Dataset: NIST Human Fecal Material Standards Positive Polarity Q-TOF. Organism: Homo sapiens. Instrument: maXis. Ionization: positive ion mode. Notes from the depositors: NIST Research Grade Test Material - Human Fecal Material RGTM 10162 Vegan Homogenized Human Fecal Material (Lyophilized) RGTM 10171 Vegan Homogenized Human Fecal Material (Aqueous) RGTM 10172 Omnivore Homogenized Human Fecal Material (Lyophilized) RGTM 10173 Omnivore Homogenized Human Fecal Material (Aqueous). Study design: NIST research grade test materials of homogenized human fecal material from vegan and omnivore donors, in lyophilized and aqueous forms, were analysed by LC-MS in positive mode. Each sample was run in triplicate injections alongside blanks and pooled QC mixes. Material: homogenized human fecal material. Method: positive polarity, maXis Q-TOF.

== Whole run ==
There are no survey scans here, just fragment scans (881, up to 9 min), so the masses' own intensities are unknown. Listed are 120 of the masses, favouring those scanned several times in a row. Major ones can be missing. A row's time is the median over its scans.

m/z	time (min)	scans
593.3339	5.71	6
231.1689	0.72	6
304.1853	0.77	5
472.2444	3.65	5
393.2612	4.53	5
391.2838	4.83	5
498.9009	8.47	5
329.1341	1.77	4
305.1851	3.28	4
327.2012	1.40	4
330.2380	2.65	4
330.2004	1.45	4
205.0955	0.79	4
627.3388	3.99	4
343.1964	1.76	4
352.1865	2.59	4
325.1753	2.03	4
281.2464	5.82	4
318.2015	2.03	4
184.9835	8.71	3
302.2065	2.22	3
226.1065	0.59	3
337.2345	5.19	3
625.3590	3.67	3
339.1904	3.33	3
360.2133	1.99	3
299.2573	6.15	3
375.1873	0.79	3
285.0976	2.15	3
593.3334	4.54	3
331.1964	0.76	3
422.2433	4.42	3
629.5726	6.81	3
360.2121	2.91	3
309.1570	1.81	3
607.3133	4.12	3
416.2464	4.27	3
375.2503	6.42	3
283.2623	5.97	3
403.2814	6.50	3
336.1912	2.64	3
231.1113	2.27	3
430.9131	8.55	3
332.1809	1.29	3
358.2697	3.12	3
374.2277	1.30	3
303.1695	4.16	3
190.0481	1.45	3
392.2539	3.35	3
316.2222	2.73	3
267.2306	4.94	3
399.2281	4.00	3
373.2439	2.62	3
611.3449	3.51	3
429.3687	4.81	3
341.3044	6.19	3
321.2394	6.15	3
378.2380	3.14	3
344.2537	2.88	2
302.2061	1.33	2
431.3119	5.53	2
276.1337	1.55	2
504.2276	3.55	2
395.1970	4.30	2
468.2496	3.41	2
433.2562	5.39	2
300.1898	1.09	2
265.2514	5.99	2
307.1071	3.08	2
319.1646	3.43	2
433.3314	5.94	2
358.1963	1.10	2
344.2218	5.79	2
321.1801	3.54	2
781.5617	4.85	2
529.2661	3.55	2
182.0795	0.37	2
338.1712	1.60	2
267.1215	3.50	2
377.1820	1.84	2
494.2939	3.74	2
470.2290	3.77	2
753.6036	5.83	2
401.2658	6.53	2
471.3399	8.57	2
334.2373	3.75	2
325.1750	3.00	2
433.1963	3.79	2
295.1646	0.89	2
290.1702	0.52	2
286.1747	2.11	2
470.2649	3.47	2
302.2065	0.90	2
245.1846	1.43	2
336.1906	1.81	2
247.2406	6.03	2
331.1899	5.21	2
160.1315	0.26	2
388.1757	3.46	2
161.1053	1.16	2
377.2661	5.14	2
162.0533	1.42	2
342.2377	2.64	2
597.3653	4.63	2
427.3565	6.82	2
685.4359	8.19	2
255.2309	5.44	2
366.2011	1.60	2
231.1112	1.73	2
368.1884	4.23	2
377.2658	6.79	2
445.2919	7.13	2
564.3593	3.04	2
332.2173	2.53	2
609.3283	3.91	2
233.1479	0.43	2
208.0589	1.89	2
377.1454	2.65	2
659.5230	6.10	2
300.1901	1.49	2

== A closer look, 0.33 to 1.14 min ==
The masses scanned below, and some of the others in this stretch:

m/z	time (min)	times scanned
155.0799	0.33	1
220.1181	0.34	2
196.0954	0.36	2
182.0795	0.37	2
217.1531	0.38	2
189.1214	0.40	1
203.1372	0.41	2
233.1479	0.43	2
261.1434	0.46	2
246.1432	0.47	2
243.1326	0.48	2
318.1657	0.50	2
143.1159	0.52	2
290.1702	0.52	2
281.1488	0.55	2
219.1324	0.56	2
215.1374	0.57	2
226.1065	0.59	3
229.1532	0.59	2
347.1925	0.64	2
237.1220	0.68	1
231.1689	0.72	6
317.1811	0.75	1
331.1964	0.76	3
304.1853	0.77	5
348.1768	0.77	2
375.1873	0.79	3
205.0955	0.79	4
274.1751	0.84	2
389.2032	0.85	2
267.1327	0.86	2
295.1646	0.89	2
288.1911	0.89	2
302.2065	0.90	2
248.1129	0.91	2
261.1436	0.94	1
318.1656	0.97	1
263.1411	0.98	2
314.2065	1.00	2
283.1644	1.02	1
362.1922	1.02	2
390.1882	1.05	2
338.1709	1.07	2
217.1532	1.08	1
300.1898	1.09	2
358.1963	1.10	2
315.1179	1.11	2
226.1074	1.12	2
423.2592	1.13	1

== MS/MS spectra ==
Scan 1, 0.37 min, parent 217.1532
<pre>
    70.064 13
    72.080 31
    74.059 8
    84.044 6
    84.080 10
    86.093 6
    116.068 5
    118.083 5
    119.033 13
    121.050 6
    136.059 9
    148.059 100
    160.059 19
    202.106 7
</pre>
Likely formula C10H20N2O3 ([M+H]+, ion C10H21N2O3+). Some main peaks are unassigned, so the spectrum may be mixed.

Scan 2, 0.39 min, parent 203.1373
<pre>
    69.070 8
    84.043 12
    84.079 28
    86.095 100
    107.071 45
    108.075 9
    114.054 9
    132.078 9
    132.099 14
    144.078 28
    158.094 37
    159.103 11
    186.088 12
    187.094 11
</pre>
Likely formula C9H18N2O3 ([M+H]+, ion C9H19N2O3+).
Peak formulas, by exact mass:
- m/z 132.099 C6H14NO2+ (C3H5NO lost)
- m/z 132.078 C9H10N+
- m/z 114.054 C5H8NO2+ (C4H11NO lost)
- m/z 107.071 C7H9N+•
- m/z 86.095 C5H12N+
- m/z 84.079 C5H10N+
- m/z 84.043 C4H6NO+
- m/z 69.070 C5H9+

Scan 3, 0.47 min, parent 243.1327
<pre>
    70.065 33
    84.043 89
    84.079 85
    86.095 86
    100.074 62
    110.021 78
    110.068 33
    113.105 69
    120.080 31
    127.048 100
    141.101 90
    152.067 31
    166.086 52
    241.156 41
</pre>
The ion is C11H19N2O4+. This scan alone may not settle the call.
Peak formulas, by exact mass:
- m/z 166.086 C9H12NO2+ (C2H7NO2 lost)
- m/z 141.101 C7H13N2O+
- m/z 127.048 C5H7N2O2+
- m/z 113.105 C6H13N2+
- m/z 110.021 C5H4NO2+
- m/z 100.074 C5H10NO+
- m/z 86.095 C5H12N+
- m/z 84.079 C5H10N+
- m/z 84.043 C4H6NO+
- m/z 70.065 C4H8N+

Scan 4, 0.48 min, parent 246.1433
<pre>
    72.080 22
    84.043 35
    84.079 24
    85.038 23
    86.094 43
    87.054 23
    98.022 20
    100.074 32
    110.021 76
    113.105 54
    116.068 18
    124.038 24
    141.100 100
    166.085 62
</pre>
Tentatively Asn-Leu, CC(C)CC(NC(=O)C(N)CC(N)=O)C(=O)O or a related isomer (C10H19N3O4, [M+H]+). Likely class: Carboxylic acids and derivatives.
Peak formulas, by exact mass:
- m/z 166.085 C9H12NO2+
- m/z 141.100 C7H13N2O+
- m/z 124.038 C6H6NO2+
- m/z 113.105 C6H13N2+
- m/z 110.021 C5H4NO2+
- m/z 100.074 C5H10NO+
- m/z 98.022 C4H4NO2+
- m/z 87.054 C3H7N2O+
- m/z 86.094 C5H12N+
- m/z 85.038 C3H5N2O+
- m/z 84.079 C5H10N+
- m/z 84.043 C4H6NO+
- m/z 72.080 C4H10N+

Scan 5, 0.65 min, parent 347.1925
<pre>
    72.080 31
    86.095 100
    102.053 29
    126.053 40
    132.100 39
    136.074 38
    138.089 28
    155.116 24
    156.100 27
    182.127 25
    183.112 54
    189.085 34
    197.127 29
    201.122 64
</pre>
Ion formula probably C14H27N4O6+.
Peak formulas, by exact mass:
- m/z 201.122 C9H17N2O3+
- m/z 197.127 C10H17N2O2+
- m/z 189.085 C7H13N2O4+
- m/z 183.112 C9H15N2O2+
- m/z 182.127 C9H16N3O+
- m/z 156.100 C8H14NO2+
- m/z 155.116 C8H15N2O+
- m/z 138.089 C8H12NO+
- m/z 136.074 C8H10NO+
- m/z 132.100 C6H14NO2+
- m/z 126.053 C6H8NO2+
- m/z 86.095 C5H12N+
- m/z 72.080 C4H10N+

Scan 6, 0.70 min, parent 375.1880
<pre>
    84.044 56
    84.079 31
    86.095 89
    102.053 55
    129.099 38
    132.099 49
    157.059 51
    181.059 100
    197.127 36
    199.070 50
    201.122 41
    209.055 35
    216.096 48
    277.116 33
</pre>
Ion formula probably C15H27N4O7+. This scan alone may not settle the call.
Peak formulas, by exact mass:
- m/z 277.116 C14H17N2O4+
- m/z 216.096 C8H14N3O4+
- m/z 201.122 C9H17N2O3+
- m/z 199.070 C8H11N2O4+
- m/z 197.127 C10H17N2O2+
- m/z 181.059 C8H9N2O3+
- m/z 157.059 C6H9N2O3+
- m/z 132.099 C6H14NO2+
- m/z 102.053 C4H8NO2+
- m/z 86.095 C5H12N+
- m/z 84.079 C5H10N+
- m/z 84.044 C4H6NO+

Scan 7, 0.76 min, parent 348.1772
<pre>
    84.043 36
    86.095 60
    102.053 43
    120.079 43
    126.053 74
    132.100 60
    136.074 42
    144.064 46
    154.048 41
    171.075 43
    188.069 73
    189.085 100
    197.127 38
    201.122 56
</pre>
Likely formula C14H25N3O7 ([M+H]+, ion C14H26N3O7+).
Peak formulas, by exact mass:
- m/z 201.122 C9H17N2O3+
- m/z 197.127 C10H17N2O2+
- m/z 189.085 C7H13N2O4+
- m/z 188.069 C11H10NO2+
- m/z 171.075 C7H11N2O3+
- m/z 154.048 C7H8NO3+
- m/z 144.064 C6H10NO3+
- m/z 136.074 C8H10NO+
- m/z 132.100 C6H14NO2+
- m/z 126.053 C6H8NO2+
- m/z 102.053 C4H8NO2+
- m/z 86.095 C5H12N+
- m/z 84.043 C4H6NO+
Ranked candidates for C14H25N3O7 [M+H]+:
- Ser-Glu-Ile, CCC(C)C(NC(=O)C(CCC(=O)O)NC(=O)C(N)CO)C(=O)O: 0.15
- Ser-Glu-Leu, CC(C)CC(NC(=O)C(CCC(=O)O)NC(=O)C(N)CO)C(=O)O: 0.07
- something else: 0.78

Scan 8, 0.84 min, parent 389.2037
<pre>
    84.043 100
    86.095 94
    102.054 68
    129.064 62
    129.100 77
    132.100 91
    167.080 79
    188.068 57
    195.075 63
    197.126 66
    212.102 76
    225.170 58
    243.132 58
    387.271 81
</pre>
Likely formula C16H28N4O7 ([M+H]+, ion C16H29N4O7+). This scan alone may not settle the call.
Peak formulas, by exact mass:
- m/z 243.132 C11H19N2O4+
- m/z 197.126 C10H17N2O2+
- m/z 195.075 C9H11N2O3+
- m/z 188.068 C11H10NO2+
- m/z 167.080 C8H11N2O2+
- m/z 132.100 C6H14NO2+
- m/z 129.100 C6H13N2O+
- m/z 129.064 C5H9N2O2+
- m/z 102.054 C4H8NO2+
- m/z 86.095 C5H12N+
- m/z 84.043 C4H6NO+

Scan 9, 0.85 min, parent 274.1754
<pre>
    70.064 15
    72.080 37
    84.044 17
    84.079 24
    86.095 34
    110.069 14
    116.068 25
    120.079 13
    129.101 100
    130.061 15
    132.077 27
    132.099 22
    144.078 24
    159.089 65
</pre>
Ion formula probably C12H24N3O4+. This scan alone may not settle the call.
Peak formulas, by exact mass:
- m/z 144.078 C10H10N+
- m/z 132.099 C6H14NO2+
- m/z 130.061 C4H8N3O2+
- m/z 129.101 C6H13N2O+
- m/z 116.068 C5H10NO2+
- m/z 110.069 C5H8N3+
- m/z 86.095 C5H12N+
- m/z 84.079 C5H10N+
- m/z 84.044 C4H6NO+
- m/z 72.080 C4H10N+
- m/z 70.064 C4H8N+

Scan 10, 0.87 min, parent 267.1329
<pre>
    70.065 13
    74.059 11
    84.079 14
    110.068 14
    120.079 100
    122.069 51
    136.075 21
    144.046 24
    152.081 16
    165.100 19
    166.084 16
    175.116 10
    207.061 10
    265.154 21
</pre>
Tentatively H-Thr-Phe-OH, CC(O)C(N)C(=O)NC(Cc1ccccc1)C(=O)O or a related isomer (C13H18N2O4, [M+H]+). Likely class: Carboxylic acids and derivatives.
Peak formulas, by exact mass:
- m/z 207.061 C11H11O4+ (C2H8N2 lost)
- m/z 166.084 C9H12NO2+
- m/z 165.100 C9H13N2O+
- m/z 152.081 C9H12O2+•
- m/z 136.075 C8H10NO+
- m/z 84.079 C5H10N+
- m/z 74.059 C3H8NO+
- m/z 70.065 C4H8N+
Ranked candidates for C13H18N2O4 [M+H]+:
- H-Thr-Phe-OH, CC(O)C(N)C(=O)NC(Cc1ccccc1)C(=O)O: 0.24
- something else: 0.76

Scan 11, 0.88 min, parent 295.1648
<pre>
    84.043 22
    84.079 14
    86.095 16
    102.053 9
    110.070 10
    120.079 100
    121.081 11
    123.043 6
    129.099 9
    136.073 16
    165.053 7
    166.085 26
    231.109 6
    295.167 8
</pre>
Likely formula C15H22N2O4 ([M+H]+, ion C15H23N2O4+).
Peak formulas, by exact mass:
- m/z 231.109 C13H15N2O2+
- m/z 166.085 C9H12NO2+
- m/z 165.053 C9H9O3+
- m/z 136.073 C8H10NO+
- m/z 123.043 C7H7O2+
- m/z 102.053 C4H8NO2+
- m/z 86.095 C5H12N+
- m/z 84.079 C5H10N+
- m/z 84.043 C4H6NO+
Ranked candidates for C15H22N2O4 [M+H]+:
- 2-(6-aminohexanoylamino)-3-(4-hydroxyphenyl)propanoic acid, NCCCCCC(=O)NC(Cc1ccc(O)cc1)C(=O)O: 0.14
- H-Leu-Tyr-OH, CC(C)CC(N)C(=O)NC(Cc1ccc(O)cc1)C(=O)O: 0.13
- Ile-Tyr, CCC(C)C(N)C(=O)NC(Cc1ccc(O)cc1)C(=O)O: 0.04
- something else: 0.69

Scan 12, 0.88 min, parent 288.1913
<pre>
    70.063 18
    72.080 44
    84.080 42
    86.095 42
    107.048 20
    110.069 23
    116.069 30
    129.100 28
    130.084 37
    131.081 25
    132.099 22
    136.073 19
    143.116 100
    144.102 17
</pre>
Ion formula probably C13H26N3O4+.
Peak formulas, by exact mass:
- m/z 143.116 C7H15N2O+
- m/z 136.073 C8H10NO+
- m/z 131.081 C5H11N2O2+
- m/z 130.084 C6H12NO2+
- m/z 129.100 C6H13N2O+
- m/z 116.069 C5H10NO2+
- m/z 110.069 C5H8N3+
- m/z 107.048 C7H7O+
- m/z 86.095 C5H12N+
- m/z 84.080 C5H10N+
- m/z 72.080 C4H10N+
- m/z 70.063 C4H8N+
Ranked candidates for C13H25N3O4 [M+H]+:
- Gly-Ile-Val, CCC(C)C(NC(=O)CN)C(=O)NC(C(=O)O)C(C)C: 0.21
- Val-Gly-Ile, CCC(C)C(NC(=O)CNC(=O)C(N)C(C)C)C(=O)O: 0.07
- Gly-Leu-Val, CC(C)CC(NC(=O)CN)C(=O)NC(C(=O)O)C(C)C: 0.04
- something else: 0.68

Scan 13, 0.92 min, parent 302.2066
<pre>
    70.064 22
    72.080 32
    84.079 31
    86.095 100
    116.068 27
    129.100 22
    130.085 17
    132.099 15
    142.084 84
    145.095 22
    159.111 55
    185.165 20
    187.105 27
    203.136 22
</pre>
Ion formula probably C14H28N3O4+.
Peak formulas, by exact mass:
- m/z 203.136 C9H19N2O3+ (C5H9NO lost)
- m/z 187.105 C8H15N2O3+
- m/z 159.111 C7H15N2O2+
- m/z 145.095 C6H13N2O2+
- m/z 142.084 C7H12NO2+
- m/z 132.099 C6H14NO2+
- m/z 130.085 C6H12NO2+
- m/z 129.100 C6H13N2O+
- m/z 116.068 C5H10NO2+
- m/z 86.095 C5H12N+
- m/z 84.079 C5H10N+
- m/z 72.080 C4H10N+
- m/z 70.064 C4H8N+
Ranked candidates for C14H27N3O4 [M+H]+:
- Leu-Ala-Val, CC(C)CC(N)C(=O)NC(C)C(=O)NC(C(=O)O)C(C)C: 0.07
- Leu-Val-Ala, CC(C)CC(N)C(=O)NC(C(=O)NC(C)C(=O)O)C(C)C: 0.07
- Val-Ile-Ala, CCC(C)C(NC(=O)C(N)C(C)C)C(=O)NC(C)C(=O)O: 0.05
- Ile-Ala-Val, CCC(C)C(N)C(=O)NC(C)C(=O)NC(C(=O)O)C(C)C: 0.04
- Ala-Ile-Val, CCC(C)C(NC(=O)C(C)N)C(=O)NC(C(=O)O)C(C)C: 0.03
- something else: 0.74

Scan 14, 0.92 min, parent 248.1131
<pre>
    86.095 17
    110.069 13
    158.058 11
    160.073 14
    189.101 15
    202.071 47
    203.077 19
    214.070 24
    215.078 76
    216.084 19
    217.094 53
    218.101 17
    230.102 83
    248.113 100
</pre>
Likely formula C11H13N5O2 ([M+H]+, ion C11H14N5O2+). This scan alone may not settle the call.
Peak formulas, by exact mass:
- m/z 230.102 C11H12N5O+ (H2O lost)
- m/z 218.101 C10H12N5O+ (CH2O lost)
- m/z 217.094 C10H11N5O+•
- m/z 215.078 C10H9N5O+•
- m/z 214.070 C10H8N5O+
- m/z 110.069 C5H8N3+
Ranked candidates for C11H13N5O2 [M+H]+:
- CC(CO)c1cn2c3nc[nH]c3c(=O)n(C)c2n1 (in silico): 0.12
- something else: 0.88

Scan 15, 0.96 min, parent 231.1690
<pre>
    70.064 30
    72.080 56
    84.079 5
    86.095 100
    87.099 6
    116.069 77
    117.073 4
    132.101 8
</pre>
Tentatively H-Ile-Val-OH, CCC(C)C(N)C(=O)NC(C(=O)O)C(C)C or a related isomer (C11H22N2O3, [M+H]+). Likely class: Carboxylic acids and derivatives.
Peak formulas, by exact mass:
- m/z 132.101 C6H14NO2+ (C5H9NO lost)
- m/z 116.069 C5H10NO2+
- m/z 86.095 C5H12N+
- m/z 84.079 C5H10N+
- m/z 72.080 C4H10N+
- m/z 70.064 C4H8N+
Ranked candidates for C11H22N2O3 [M+H]+:
- H-Ile-Val-OH, CCC(C)C(N)C(=O)NC(C(=O)O)C(C)C: 0.11
- Leucylvaline, CC(C)CC(N)C(=O)NC(C(=O)O)C(C)C: 0.09
- something else: 0.80

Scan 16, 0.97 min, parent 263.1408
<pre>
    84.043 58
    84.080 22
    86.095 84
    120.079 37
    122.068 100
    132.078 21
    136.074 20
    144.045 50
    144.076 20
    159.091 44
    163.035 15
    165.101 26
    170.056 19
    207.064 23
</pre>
By mass alone: 86.095 C5H12N+, 84.080 C5H10N+. Formula candidates: C11H23N2O3S+ 0.42.

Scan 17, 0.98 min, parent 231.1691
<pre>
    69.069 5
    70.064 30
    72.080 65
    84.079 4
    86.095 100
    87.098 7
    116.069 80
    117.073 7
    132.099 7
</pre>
Tentatively H-Ile-Val-OH, CCC(C)C(N)C(=O)NC(C(=O)O)C(C)C or a related isomer (C11H22N2O3, [M+H]+). Likely class: Carboxylic acids and derivatives.
Peak formulas, by exact mass:
- m/z 132.099 C6H14NO2+ (C5H9NO lost)
- m/z 116.069 C5H10NO2+
- m/z 86.095 C5H12N+
- m/z 84.079 C5H10N+
- m/z 72.080 C4H10N+
- m/z 70.064 C4H8N+
- m/z 69.069 C5H9+
Ranked candidates for C11H22N2O3 [M+H]+:
- H-Ile-Val-OH, CCC(C)C(N)C(=O)NC(C(=O)O)C(C)C: 0.11
- Leucylvaline, CC(C)CC(N)C(=O)NC(C(=O)O)C(C)C: 0.09
- something else: 0.80

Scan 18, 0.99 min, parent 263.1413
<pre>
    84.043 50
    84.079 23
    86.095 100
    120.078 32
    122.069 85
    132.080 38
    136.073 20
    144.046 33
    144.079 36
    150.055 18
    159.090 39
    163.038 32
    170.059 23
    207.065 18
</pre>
By mass alone: 86.095 C5H12N+, 84.079 C5H10N+, 84.043 C4H6NO+.

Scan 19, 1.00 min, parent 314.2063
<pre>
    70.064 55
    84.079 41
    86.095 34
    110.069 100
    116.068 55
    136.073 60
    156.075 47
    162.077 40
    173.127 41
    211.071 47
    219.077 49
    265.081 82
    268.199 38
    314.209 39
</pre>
Likely formula C15H27N3O4 ([M+H]+, ion C15H28N3O4+). This scan alone may not settle the call.
Peak formulas, by exact mass:
- m/z 268.199 C14H26N3O2+ (CH2O2 lost)
- m/z 173.127 C8H17N2O2+
- m/z 162.077 C9H10N2O+•
- m/z 156.075 C6H10N3O2+
- m/z 136.073 C8H10NO+
- m/z 110.069 C5H8N3+
- m/z 86.095 C5H12N+
- m/z 84.079 C5H10N+
- m/z 70.064 C4H8N+

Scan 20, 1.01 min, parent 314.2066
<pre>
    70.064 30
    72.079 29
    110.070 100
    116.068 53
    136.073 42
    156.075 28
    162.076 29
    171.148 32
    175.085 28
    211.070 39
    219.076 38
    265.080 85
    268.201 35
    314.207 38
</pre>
Likely formula C15H27N3O4 ([M+H]+, ion C15H28N3O4+). This scan alone may not settle the call.
Peak formulas, by exact mass:
- m/z 314.207 precursor
- m/z 268.201 C14H26N3O2+ (CH2O2 lost)
- m/z 171.148 C9H19N2O+
- m/z 162.076 C9H10N2O+•
- m/z 156.075 C6H10N3O2+
- m/z 136.073 C8H10NO+
- m/z 116.068 C5H10NO2+
- m/z 110.070 C5H8N3+
- m/z 72.079 C4H10N+
- m/z 70.064 C4H8N+

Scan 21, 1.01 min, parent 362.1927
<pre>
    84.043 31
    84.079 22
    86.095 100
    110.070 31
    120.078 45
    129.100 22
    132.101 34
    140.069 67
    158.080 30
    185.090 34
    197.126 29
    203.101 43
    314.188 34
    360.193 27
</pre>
Likely formula C15H27N3O7 ([M+H]+, ion C15H28N3O7+).
Peak formulas, by exact mass:
- m/z 203.101 C8H15N2O4+
- m/z 197.126 C10H17N2O2+
- m/z 185.090 C8H13N2O3+
- m/z 158.080 C7H12NO3+
- m/z 140.069 C7H10NO2+
- m/z 132.101 C6H14NO2+
- m/z 129.100 C6H13N2O+
- m/z 110.070 C5H8N3+
- m/z 86.095 C5H12N+
- m/z 84.079 C5H10N+
- m/z 84.043 C4H6NO+

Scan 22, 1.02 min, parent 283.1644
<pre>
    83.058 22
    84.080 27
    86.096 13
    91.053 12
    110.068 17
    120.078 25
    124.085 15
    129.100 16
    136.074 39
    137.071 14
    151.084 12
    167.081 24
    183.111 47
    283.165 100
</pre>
Formula candidates: C14H23N2O4+ 0.84. Top candidate: [M+H]+ of C14H22N2O4. If C14H23N2O4+: assigned ions: 183.111 C9H15N2O2+, 167.081 C8H11N2O2+, 151.084 C8H11N2O+, 136.074 C8H10NO+, 129.100 C6H13N2O+, 91.053 C7H7+, 86.096 C5H12N+, 84.080 C5H10N+, 83.058 C4H7N2+.

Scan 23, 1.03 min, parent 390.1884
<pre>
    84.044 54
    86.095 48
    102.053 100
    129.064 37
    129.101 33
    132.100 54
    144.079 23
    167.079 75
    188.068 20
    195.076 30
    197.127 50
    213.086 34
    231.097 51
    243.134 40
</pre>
Tentatively Glu-Glu-Ile, CCC(C)C(NC(=O)C(CCC(=O)O)NC(=O)C(N)CCC(=O)O)C(=O)O or a related isomer (C16H27N3O8, [M+H]+).
Peak formulas, by exact mass:
- m/z 243.134 C14H17N3O+•
- m/z 213.086 C12H11N3O+•
- m/z 197.127 C10H17N2O2+
- m/z 195.076 C9H11N2O3+
- m/z 188.068 C11H10NO2+
- m/z 167.079 C8H11N2O2+
- m/z 144.079 C10H10N+
- m/z 132.100 C6H14NO2+
- m/z 129.101 C6H13N2O+
- m/z 129.064 C5H9N2O2+
- m/z 102.053 C4H8NO2+
- m/z 86.095 C5H12N+
- m/z 84.044 C4H6NO+

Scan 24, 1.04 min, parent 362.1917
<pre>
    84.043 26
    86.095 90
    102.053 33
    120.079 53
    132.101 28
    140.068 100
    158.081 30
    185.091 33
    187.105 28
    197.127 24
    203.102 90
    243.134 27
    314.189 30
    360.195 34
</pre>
Likely formula C15H27N3O7 ([M+H]+, ion C15H28N3O7+).
Peak formulas, by exact mass:
- m/z 243.134 C14H17N3O+•
- m/z 203.102 C8H15N2O4+
- m/z 197.127 C10H17N2O2+
- m/z 187.105 C8H15N2O3+
- m/z 185.091 C8H13N2O3+
- m/z 158.081 C10H10N2+•
- m/z 140.068 C7H10NO2+
- m/z 132.101 C6H14NO2+
- m/z 102.053 C4H8NO2+
- m/z 86.095 C5H12N+
- m/z 84.043 C4H6NO+

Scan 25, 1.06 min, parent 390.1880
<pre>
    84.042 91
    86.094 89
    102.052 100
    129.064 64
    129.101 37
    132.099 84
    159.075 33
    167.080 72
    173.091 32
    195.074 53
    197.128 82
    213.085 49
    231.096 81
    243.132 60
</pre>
The ion is C16H28N3O8+.
Peak formulas, by exact mass:
- m/z 243.132 C11H19N2O4+
- m/z 231.096 C9H15N2O5+
- m/z 213.085 C9H13N2O4+
- m/z 197.128 C10H17N2O2+
- m/z 195.074 C9H11N2O3+
- m/z 173.091 C7H13N2O3+
- m/z 167.080 C8H11N2O2+
- m/z 159.075 C6H11N2O3+
- m/z 132.099 C6H14NO2+
- m/z 129.101 C6H13N2O+
- m/z 129.064 C5H9N2O2+
- m/z 86.094 C5H12N+
- m/z 84.042 C4H6NO+

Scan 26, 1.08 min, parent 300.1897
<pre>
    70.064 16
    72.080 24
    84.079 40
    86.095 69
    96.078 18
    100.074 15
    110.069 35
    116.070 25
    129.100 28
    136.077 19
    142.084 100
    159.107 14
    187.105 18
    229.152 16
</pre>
By mass alone: 116.070 C5H10NO2+, 86.095 C5H12N+, 84.079 C5H10N+, 72.080 C4H10N+, 70.064 C4H8N+.

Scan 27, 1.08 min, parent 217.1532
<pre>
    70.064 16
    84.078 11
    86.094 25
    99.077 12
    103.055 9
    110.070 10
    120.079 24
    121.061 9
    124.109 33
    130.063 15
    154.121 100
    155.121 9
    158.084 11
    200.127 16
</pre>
Ion formula probably C10H21N2O3+. Likely class: Carboxylic acids and derivatives.
Peak formulas, by exact mass:
- m/z 200.127 C10H18NO3+ (NH3 lost)
- m/z 154.121 C9H16NO+ (CH5NO2 lost)
- m/z 86.094 C5H12N+
- m/z 70.064 C4H8N+

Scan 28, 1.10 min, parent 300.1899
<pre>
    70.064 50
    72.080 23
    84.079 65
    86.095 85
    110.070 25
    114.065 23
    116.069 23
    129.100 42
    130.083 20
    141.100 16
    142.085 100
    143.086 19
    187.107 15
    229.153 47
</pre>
Ion formula probably C14H26N3O4+. This spectrum alone may not be enough to confirm it.
Peak formulas, by exact mass:
- m/z 229.153 C11H21N2O3+ (C3H5NO lost)
- m/z 187.107 C11H13N3+•
- m/z 142.085 C7H12NO2+
- m/z 141.100 C7H13N2O+
- m/z 129.100 C6H13N2O+
- m/z 116.069 C5H10NO2+
- m/z 114.065 C4H8N3O+
- m/z 110.070 C5H8N3+
- m/z 86.095 C5H12N+
- m/z 84.079 C5H10N+
- m/z 72.080 C4H10N+
- m/z 70.064 C4H8N+

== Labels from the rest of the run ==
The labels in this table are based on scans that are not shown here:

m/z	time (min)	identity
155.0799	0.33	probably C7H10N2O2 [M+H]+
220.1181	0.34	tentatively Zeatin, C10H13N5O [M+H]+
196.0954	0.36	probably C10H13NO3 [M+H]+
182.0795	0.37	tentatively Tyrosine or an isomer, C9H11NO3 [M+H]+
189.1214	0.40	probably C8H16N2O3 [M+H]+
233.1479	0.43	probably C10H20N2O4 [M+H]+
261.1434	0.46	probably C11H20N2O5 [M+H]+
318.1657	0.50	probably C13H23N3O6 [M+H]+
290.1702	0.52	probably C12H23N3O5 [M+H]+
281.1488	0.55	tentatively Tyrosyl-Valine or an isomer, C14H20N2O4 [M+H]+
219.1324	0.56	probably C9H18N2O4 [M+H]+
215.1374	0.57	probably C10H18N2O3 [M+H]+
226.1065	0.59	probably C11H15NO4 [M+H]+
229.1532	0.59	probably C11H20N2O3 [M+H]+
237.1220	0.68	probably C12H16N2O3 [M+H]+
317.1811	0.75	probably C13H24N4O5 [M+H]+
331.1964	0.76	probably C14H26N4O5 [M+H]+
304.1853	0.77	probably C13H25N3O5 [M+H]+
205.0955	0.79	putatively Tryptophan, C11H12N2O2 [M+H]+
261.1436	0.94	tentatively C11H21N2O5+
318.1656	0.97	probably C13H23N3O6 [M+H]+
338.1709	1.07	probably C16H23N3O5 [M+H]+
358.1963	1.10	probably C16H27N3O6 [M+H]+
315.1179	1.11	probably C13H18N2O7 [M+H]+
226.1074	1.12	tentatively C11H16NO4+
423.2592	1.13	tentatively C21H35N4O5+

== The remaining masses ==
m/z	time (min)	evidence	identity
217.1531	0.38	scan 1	probably C10H20N2O3 [M+H]+ (the spectrum may be mixed)
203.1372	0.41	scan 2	probably C9H18N2O3 [M+H]+
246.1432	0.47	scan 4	tentatively Asn-Leu or an isomer, C10H19N3O4 [M+H]+
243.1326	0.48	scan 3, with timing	probably [M+H-H2O]+ of the molecule that gives 261.1434 (C11H20N2O5)
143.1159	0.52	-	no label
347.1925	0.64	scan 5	tentatively C14H27N4O6+
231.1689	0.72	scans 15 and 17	tentatively H-Ile-Val-OH or an isomer, C11H22N2O3 [M+H]+
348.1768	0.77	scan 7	probably C14H25N3O7 [M+H]+
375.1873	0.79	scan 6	tentatively C15H27N4O7+
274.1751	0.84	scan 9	tentatively C12H24N3O4+
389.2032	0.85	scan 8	probably C16H28N4O7 [M+H]+
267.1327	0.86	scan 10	tentatively H-Thr-Phe-OH or an isomer, C13H18N2O4 [M+H]+
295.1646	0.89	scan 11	probably C15H22N2O4 [M+H]+
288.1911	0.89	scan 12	tentatively C13H26N3O4+
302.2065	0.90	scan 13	tentatively C14H28N3O4+
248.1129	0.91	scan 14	probably C11H13N5O2 [M+H]+
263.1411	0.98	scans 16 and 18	no label
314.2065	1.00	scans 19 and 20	probably C15H27N3O4 [M+H]+
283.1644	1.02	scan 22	no label
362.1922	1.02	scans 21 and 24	probably C15H27N3O7 [M+H]+
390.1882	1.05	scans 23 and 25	tentatively Glu-Glu-Ile or an isomer, C16H27N3O8 [M+H]+
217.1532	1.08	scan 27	tentatively C10H21N2O3+
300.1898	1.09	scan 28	tentatively C14H26N3O4+

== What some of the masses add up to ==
- At 0.46 min, 2 masses probably come from one molecule, C11H20N2O5: 261.1434 [M+H]+ and 243.1326 [M+H-H2O]+.